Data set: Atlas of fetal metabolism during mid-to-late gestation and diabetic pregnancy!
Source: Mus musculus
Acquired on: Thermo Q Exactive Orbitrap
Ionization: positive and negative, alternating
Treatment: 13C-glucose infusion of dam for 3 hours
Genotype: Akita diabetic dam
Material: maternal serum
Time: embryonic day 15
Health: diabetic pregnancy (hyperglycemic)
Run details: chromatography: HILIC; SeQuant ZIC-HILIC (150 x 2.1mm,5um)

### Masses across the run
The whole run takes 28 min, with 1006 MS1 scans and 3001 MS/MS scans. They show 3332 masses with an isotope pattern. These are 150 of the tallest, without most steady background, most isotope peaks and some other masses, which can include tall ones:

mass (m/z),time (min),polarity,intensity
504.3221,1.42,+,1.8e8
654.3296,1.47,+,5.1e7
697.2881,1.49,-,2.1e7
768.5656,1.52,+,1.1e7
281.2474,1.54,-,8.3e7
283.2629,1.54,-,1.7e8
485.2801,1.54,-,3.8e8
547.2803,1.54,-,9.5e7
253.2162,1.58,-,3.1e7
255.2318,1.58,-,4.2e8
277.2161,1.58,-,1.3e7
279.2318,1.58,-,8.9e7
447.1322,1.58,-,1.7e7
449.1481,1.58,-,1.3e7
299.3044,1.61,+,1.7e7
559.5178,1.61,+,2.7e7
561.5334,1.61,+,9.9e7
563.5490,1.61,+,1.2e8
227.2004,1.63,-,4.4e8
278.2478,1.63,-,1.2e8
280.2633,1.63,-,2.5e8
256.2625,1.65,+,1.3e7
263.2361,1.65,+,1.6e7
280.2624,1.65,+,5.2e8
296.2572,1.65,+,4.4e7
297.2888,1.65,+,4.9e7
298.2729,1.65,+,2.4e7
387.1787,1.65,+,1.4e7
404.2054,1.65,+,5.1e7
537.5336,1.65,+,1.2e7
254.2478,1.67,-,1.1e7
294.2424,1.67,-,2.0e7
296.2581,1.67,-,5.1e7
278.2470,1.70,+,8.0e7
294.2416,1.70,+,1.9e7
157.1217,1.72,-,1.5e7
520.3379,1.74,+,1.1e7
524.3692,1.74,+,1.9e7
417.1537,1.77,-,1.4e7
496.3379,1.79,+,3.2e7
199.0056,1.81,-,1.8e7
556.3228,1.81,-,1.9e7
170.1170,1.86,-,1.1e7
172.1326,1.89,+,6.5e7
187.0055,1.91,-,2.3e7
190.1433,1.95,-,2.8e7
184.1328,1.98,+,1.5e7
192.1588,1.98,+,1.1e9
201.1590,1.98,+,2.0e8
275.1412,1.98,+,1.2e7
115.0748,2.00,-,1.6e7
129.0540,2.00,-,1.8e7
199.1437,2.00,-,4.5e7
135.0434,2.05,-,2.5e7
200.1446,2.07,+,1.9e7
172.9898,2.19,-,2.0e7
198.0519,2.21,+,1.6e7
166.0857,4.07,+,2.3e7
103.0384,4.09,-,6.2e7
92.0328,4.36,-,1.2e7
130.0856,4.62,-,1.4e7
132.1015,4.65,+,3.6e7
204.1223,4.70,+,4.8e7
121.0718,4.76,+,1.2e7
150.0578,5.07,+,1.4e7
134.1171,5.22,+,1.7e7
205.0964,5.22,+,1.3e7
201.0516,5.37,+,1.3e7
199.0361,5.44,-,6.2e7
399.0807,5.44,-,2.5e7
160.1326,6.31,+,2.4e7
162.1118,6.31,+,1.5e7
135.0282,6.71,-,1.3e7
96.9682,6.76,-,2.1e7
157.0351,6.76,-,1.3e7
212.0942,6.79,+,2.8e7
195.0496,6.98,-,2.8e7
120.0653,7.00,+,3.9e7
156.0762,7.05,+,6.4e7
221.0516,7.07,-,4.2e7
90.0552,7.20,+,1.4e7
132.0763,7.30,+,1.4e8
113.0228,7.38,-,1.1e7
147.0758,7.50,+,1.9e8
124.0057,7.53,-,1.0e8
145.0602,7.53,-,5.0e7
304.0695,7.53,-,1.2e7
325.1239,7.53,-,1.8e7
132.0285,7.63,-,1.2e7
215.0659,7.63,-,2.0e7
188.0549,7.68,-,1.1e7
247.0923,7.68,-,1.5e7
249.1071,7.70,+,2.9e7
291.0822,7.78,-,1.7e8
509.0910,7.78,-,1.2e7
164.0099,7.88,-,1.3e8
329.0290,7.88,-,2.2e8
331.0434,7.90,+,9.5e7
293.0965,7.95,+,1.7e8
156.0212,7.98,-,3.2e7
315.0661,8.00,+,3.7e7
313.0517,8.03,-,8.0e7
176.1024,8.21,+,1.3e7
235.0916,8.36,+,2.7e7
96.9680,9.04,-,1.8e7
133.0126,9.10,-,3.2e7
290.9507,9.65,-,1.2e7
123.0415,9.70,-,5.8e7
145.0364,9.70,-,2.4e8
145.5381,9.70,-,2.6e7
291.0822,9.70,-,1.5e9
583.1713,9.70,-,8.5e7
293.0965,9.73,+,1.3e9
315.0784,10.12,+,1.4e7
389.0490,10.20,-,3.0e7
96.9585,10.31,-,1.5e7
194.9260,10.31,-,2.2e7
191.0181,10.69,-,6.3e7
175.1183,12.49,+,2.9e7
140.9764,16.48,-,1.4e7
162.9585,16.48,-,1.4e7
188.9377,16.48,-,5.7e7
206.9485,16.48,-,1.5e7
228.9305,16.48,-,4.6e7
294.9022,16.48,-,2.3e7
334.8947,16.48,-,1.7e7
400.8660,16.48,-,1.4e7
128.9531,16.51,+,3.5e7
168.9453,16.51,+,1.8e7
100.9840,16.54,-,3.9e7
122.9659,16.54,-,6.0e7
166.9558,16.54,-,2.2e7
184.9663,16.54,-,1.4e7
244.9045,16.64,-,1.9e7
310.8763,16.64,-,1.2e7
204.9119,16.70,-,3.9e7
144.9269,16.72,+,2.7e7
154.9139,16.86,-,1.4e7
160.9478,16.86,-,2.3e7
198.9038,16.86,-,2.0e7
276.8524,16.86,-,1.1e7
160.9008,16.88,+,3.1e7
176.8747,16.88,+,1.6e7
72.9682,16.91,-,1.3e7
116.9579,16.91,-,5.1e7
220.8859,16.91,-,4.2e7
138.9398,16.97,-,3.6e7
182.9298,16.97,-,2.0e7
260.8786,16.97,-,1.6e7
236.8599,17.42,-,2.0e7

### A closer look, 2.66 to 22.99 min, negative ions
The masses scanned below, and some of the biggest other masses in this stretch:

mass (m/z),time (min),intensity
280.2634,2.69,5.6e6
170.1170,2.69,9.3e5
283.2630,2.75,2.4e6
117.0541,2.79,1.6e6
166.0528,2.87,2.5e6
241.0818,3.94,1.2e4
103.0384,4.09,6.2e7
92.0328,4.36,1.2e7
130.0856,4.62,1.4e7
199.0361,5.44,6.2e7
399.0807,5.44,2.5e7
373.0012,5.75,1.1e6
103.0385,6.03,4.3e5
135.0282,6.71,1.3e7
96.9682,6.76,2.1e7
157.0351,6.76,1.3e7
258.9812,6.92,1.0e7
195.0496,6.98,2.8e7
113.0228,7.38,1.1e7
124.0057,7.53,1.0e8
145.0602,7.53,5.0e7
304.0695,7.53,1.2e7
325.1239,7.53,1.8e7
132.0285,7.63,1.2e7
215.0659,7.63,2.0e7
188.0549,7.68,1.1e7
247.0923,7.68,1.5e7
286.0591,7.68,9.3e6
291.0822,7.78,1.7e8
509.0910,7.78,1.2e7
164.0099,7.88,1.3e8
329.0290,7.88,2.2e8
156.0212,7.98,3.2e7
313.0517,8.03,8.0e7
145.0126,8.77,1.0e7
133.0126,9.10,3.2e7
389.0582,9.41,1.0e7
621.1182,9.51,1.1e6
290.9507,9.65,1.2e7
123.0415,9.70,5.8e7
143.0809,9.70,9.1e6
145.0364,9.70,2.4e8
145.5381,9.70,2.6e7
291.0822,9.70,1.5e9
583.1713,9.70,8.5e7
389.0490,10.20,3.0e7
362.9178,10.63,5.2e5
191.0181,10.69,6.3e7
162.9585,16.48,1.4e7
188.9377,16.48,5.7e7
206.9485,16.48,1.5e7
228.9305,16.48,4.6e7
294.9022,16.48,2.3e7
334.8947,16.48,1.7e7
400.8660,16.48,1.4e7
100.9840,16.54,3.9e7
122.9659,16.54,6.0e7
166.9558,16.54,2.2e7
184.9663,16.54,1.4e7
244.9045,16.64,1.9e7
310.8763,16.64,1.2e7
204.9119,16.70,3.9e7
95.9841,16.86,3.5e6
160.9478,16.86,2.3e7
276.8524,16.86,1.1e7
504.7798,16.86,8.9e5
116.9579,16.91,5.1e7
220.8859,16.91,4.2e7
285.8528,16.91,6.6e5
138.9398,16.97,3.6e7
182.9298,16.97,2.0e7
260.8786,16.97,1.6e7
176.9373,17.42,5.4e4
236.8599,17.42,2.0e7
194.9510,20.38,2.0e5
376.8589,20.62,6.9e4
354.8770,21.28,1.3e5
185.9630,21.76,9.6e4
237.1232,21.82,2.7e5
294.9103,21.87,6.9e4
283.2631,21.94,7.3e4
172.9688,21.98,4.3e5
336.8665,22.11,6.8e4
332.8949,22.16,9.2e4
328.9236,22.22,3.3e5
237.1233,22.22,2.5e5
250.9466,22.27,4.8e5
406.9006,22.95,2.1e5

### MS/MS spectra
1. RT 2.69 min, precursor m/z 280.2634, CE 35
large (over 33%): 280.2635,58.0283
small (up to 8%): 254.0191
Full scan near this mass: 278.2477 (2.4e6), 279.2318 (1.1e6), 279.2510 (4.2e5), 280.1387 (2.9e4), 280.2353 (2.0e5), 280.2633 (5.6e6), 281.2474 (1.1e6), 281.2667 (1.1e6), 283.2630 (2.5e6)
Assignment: Ion C18H34NO-, likely [M-H]- of C18H35NO; structure open.

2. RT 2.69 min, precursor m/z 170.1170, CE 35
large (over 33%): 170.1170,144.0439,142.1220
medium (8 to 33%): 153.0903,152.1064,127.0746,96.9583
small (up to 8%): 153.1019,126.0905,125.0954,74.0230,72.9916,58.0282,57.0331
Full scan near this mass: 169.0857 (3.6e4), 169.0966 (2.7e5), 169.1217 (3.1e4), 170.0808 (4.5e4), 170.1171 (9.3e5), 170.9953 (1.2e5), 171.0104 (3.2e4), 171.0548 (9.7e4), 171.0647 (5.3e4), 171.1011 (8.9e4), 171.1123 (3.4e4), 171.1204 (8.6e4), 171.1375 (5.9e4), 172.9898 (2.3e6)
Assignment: Tentative composition C9H16NO2-. This ion alone may not settle the call.

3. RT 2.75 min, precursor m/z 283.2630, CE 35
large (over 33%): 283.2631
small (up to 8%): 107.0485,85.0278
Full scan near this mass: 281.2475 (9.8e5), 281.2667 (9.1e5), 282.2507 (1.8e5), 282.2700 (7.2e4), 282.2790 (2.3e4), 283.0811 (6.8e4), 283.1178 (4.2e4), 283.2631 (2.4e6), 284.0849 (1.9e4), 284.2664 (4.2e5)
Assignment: Tentative composition C18H35O2-.

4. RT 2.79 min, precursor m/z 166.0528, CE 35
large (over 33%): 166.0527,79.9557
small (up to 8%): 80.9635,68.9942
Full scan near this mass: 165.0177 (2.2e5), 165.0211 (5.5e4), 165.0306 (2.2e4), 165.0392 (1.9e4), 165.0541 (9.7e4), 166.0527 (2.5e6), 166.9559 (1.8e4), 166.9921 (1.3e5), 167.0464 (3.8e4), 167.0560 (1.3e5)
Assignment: Likely inorganic or metal-containing ion. A better scan would help confirm this. (p = 0.78)

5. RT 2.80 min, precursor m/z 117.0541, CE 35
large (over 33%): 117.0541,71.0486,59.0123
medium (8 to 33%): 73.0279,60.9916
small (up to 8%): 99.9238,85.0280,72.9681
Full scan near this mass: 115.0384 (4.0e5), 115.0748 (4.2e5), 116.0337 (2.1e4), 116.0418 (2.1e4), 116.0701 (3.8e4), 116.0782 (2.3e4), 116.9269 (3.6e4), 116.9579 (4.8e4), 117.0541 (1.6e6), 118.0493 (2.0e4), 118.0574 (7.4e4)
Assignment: Losses from the precursor: CH2O2 to 71.0486, C4H8 to 60.9916. No confident formula. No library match.

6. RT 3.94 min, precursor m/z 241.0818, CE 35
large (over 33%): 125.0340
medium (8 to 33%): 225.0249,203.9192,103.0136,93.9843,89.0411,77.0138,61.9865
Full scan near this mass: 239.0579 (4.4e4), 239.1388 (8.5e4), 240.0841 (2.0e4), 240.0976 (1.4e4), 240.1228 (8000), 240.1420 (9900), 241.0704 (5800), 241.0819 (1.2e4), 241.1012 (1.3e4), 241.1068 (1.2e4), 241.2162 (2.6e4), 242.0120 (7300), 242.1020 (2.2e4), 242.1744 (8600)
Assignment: Tentative composition C10H13N2O5-. The spectrum may be mixed.

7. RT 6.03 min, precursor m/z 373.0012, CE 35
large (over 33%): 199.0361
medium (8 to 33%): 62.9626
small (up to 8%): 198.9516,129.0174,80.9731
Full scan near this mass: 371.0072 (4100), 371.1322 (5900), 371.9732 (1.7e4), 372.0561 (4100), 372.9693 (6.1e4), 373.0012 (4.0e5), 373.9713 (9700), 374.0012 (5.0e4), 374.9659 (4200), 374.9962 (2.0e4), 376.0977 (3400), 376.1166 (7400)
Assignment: No confident formula. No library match.

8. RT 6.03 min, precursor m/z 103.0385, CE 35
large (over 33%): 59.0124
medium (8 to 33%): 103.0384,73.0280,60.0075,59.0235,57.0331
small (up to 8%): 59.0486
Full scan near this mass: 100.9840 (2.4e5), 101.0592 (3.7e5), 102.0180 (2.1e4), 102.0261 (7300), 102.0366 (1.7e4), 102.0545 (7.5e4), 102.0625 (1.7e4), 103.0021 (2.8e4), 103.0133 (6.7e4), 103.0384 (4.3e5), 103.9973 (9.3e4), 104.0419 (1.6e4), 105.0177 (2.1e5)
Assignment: Losses from the precursor: CH2O to 73.0280, CH2O2 to 57.0331. No confident formula. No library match.

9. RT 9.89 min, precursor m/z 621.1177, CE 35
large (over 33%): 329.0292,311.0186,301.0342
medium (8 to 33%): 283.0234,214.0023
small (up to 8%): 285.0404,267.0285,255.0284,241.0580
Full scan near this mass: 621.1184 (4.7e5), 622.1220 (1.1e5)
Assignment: Formula candidates: C26H25N2O16-, score 0.17. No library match.

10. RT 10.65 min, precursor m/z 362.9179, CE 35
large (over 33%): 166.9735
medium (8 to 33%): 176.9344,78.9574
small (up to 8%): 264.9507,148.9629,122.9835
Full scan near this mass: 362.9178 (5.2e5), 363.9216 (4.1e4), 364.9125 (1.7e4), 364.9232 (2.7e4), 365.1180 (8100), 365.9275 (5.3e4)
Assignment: Likely inorganic or metal-containing ion. (p = 0.65)

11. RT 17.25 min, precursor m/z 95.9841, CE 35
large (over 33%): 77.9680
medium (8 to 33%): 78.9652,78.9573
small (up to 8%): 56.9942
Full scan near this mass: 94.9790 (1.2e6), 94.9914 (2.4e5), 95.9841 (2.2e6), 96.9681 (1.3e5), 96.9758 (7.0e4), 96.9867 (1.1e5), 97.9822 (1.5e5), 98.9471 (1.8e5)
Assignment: Likely inorganic or metal-containing ion. (p = 0.80)

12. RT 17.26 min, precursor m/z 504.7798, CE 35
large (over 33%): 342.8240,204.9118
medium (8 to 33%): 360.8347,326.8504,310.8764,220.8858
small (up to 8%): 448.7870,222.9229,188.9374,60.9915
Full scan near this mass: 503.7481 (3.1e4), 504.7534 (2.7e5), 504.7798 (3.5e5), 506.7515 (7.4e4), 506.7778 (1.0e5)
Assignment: Likely inorganic or metal-containing ion. (p = 0.80)

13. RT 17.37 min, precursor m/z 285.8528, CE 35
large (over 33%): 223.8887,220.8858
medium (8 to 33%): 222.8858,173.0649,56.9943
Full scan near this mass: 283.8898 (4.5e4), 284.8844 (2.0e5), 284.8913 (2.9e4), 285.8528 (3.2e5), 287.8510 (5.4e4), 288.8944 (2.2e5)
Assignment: Likely inorganic or metal-containing ion. (p = 0.65)

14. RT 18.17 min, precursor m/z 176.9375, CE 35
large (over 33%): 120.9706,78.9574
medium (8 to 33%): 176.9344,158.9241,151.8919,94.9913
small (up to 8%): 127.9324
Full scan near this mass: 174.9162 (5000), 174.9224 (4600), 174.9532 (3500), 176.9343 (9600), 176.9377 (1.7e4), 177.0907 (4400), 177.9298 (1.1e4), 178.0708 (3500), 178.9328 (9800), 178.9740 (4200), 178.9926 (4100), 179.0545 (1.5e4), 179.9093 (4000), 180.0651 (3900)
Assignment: Likely inorganic or metal-containing ion. (p = 0.80)

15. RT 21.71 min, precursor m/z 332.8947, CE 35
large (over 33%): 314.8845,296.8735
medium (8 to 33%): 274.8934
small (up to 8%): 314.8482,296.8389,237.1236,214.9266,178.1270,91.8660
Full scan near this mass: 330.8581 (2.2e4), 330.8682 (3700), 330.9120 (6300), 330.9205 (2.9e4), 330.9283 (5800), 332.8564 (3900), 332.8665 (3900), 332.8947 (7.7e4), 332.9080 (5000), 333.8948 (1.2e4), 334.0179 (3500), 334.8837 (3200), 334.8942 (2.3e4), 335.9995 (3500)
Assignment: Likely inorganic or metal-containing ion. (p = 0.80)

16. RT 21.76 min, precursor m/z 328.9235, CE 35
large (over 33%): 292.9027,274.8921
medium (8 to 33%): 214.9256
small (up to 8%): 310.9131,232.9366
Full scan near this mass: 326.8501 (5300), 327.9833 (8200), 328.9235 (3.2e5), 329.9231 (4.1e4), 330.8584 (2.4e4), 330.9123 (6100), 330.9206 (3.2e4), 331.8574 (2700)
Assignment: Likely inorganic or metal-containing ion. (p = 0.80)

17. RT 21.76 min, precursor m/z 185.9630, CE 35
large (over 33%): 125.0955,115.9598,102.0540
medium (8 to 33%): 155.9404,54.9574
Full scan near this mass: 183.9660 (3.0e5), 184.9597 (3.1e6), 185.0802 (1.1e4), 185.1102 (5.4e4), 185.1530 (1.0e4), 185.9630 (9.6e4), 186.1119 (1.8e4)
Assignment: Likely inorganic or metal-containing ion. A better scan would help confirm this. (p = 0.78)

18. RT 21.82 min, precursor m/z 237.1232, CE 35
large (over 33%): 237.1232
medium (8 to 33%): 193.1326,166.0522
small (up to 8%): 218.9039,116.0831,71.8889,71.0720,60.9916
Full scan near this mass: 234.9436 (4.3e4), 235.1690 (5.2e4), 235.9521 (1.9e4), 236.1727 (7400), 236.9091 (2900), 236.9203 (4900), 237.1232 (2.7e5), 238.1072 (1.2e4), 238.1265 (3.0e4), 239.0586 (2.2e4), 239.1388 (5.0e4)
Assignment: Tentative composition C12H17N2O3-. A better scan would help confirm this.

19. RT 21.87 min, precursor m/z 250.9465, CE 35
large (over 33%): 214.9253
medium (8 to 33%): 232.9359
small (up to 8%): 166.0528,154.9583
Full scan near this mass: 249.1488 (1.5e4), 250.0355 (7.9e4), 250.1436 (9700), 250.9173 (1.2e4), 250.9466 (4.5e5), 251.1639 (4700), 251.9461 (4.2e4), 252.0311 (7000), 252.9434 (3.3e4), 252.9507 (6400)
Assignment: Likely inorganic or metal-containing ion. (p = 0.80)

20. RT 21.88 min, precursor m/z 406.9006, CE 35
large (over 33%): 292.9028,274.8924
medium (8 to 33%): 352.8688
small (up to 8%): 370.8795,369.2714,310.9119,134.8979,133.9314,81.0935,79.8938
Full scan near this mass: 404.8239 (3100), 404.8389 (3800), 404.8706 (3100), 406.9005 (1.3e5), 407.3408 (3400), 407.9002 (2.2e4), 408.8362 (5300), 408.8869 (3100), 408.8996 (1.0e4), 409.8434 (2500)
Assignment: Likely inorganic or metal-containing ion. (p = 0.80)

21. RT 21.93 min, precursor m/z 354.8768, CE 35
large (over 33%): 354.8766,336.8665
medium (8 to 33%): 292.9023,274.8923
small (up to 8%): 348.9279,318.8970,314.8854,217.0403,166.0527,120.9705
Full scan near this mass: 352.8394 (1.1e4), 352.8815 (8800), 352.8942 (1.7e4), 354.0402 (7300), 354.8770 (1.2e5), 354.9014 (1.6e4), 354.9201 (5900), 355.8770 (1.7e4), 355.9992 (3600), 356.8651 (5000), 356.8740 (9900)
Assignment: Likely inorganic or metal-containing ion. (p = 0.80)

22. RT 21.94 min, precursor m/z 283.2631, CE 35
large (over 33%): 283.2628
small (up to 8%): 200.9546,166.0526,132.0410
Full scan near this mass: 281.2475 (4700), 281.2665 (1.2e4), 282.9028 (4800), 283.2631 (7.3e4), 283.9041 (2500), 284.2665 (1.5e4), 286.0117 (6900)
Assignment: Ion formula C18H35O2-; adduct and structure open.

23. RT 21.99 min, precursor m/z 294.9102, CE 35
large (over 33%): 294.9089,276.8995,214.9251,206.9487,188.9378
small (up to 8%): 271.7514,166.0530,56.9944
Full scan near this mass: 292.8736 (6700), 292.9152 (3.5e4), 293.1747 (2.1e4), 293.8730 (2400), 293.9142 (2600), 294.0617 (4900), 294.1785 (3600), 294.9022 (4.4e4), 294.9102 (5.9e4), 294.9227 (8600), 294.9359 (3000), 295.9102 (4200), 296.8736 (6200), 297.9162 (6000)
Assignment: Likely inorganic or metal-containing ion. (p = 0.80)

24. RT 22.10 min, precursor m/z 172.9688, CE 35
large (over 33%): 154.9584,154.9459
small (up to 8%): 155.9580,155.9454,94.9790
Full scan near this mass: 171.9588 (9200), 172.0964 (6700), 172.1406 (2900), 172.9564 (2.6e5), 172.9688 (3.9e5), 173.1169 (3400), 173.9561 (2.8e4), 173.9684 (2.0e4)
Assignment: Likely inorganic or metal-containing ion. (p = 0.80)

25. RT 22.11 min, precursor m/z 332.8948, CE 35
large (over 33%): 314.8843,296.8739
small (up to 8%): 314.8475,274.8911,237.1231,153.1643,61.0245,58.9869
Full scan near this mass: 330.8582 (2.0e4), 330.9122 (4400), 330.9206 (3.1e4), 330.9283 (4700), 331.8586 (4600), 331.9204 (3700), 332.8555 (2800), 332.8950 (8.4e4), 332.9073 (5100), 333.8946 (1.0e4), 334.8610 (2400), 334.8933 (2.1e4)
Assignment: Likely inorganic or metal-containing ion. (p = 0.80)

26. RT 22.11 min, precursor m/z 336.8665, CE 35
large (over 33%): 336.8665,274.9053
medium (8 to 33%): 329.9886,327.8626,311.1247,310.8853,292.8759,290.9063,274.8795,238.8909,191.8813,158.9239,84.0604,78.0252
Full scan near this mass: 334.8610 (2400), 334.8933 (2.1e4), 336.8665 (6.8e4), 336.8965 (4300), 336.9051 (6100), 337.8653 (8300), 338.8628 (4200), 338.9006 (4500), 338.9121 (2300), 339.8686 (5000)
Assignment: Likely inorganic or metal-containing ion. (p = 0.80)

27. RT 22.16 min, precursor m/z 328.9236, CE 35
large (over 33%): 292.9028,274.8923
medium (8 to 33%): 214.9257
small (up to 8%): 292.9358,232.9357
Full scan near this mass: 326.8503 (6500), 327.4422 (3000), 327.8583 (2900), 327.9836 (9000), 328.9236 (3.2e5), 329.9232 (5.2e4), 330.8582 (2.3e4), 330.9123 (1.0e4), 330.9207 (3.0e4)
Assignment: Likely inorganic or metal-containing ion. (p = 0.80)

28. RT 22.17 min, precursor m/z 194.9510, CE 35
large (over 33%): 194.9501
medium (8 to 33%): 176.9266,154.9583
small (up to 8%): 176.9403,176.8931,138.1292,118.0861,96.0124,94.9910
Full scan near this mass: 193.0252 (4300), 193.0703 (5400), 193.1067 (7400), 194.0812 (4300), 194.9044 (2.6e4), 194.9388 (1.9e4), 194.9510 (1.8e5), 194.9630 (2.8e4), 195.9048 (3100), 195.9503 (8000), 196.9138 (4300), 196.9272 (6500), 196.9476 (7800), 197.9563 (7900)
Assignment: Likely inorganic or metal-containing ion. (p = 0.80)

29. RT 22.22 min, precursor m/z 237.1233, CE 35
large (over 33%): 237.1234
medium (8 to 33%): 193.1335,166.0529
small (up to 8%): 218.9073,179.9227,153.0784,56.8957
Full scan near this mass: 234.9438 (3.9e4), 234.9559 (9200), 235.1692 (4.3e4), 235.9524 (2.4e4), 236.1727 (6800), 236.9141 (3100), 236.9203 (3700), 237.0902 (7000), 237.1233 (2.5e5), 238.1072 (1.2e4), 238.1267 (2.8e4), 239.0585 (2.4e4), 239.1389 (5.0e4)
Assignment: Tentative composition C12H17N2O3-. A better scan would help confirm this.

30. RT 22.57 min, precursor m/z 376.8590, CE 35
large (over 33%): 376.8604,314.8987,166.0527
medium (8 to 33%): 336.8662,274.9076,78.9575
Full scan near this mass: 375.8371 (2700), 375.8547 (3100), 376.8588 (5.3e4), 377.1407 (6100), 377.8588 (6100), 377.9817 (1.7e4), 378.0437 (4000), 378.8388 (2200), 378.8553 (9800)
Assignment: Likely inorganic or metal-containing ion. (p = 0.80)

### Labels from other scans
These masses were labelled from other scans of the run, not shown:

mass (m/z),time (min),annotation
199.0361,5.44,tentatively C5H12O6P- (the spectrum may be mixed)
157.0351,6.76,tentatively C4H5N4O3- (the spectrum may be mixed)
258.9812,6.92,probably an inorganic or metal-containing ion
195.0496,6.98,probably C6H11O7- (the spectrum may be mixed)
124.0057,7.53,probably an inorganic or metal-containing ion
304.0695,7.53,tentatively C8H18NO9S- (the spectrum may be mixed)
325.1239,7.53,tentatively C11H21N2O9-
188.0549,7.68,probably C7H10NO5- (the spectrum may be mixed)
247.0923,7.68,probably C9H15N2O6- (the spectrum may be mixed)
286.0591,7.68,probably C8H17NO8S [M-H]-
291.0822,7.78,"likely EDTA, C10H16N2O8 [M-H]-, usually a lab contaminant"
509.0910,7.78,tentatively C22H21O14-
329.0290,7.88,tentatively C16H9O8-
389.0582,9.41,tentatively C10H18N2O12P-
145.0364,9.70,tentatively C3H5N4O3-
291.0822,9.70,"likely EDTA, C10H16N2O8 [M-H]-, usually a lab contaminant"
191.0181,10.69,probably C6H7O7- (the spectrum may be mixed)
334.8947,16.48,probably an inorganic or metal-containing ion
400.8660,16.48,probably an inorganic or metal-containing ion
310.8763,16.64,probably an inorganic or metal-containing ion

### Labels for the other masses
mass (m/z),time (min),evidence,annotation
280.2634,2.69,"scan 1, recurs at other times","probably C18H35NO [M-H]- (perhaps background, or a peak's tail)"
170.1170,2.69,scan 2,tentatively C9H16NO2-
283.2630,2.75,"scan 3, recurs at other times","tentatively C18H35O2- (perhaps background, or a peak's tail)"
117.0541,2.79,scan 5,unassigned
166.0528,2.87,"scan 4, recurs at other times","probably an inorganic or metal-containing ion (perhaps background, or a peak's tail)"
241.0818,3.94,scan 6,tentatively C10H13N2O5- (the spectrum may be mixed)
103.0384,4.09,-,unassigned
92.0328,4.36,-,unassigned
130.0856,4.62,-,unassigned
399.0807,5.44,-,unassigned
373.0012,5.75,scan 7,unassigned
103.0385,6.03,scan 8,unassigned
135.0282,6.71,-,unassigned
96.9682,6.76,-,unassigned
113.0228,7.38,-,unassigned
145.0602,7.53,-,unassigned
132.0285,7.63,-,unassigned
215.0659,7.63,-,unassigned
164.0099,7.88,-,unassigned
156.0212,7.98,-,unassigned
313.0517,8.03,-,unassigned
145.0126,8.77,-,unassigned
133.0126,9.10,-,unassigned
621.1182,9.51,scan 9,unassigned
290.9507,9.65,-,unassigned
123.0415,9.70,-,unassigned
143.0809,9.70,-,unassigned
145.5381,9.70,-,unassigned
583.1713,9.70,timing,"probably [2M-H]- of the molecule that gives 291.0822 (likely EDTA), usually a lab contaminant"
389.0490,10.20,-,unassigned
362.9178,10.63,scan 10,probably an inorganic or metal-containing ion
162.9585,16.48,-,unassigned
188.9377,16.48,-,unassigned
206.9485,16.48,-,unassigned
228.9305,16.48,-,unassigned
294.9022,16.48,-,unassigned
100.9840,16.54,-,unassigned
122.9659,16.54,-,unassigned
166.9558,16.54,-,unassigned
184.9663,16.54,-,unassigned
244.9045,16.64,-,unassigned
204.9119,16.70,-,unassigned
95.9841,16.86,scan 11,probably an inorganic or metal-containing ion
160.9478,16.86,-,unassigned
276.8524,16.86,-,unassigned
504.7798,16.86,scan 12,probably an inorganic or metal-containing ion
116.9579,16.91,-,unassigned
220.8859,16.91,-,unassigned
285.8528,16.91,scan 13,probably an inorganic or metal-containing ion
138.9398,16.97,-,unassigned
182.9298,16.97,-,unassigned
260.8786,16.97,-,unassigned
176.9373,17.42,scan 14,probably an inorganic or metal-containing ion
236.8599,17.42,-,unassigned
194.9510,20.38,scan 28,probably an inorganic or metal-containing ion
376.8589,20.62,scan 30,probably an inorganic or metal-containing ion
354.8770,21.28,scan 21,probably an inorganic or metal-containing ion
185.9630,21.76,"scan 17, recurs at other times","probably an inorganic or metal-containing ion (perhaps background, or a peak's tail)"
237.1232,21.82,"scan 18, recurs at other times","tentatively C12H17N2O3- (perhaps background, or a peak's tail)"
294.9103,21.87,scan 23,probably an inorganic or metal-containing ion
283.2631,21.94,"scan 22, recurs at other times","probably C18H35O2- (perhaps background, or a peak's tail)"
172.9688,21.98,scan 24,probably an inorganic or metal-containing ion
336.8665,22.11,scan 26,probably an inorganic or metal-containing ion
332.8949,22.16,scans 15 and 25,probably an inorganic or metal-containing ion
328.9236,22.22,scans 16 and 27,probably an inorganic or metal-containing ion
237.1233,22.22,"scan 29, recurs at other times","tentatively C12H17N2O3- (perhaps background, or a peak's tail)"
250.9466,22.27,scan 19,probably an inorganic or metal-containing ion
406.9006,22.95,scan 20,probably an inorganic or metal-containing ion

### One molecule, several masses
- At 9.70 min, 2 masses probably come from one molecule, likely EDTA (C10H16N2O8), usually a lab contaminant: 291.0822 [M-H]- and 583.1713 [2M-H]-.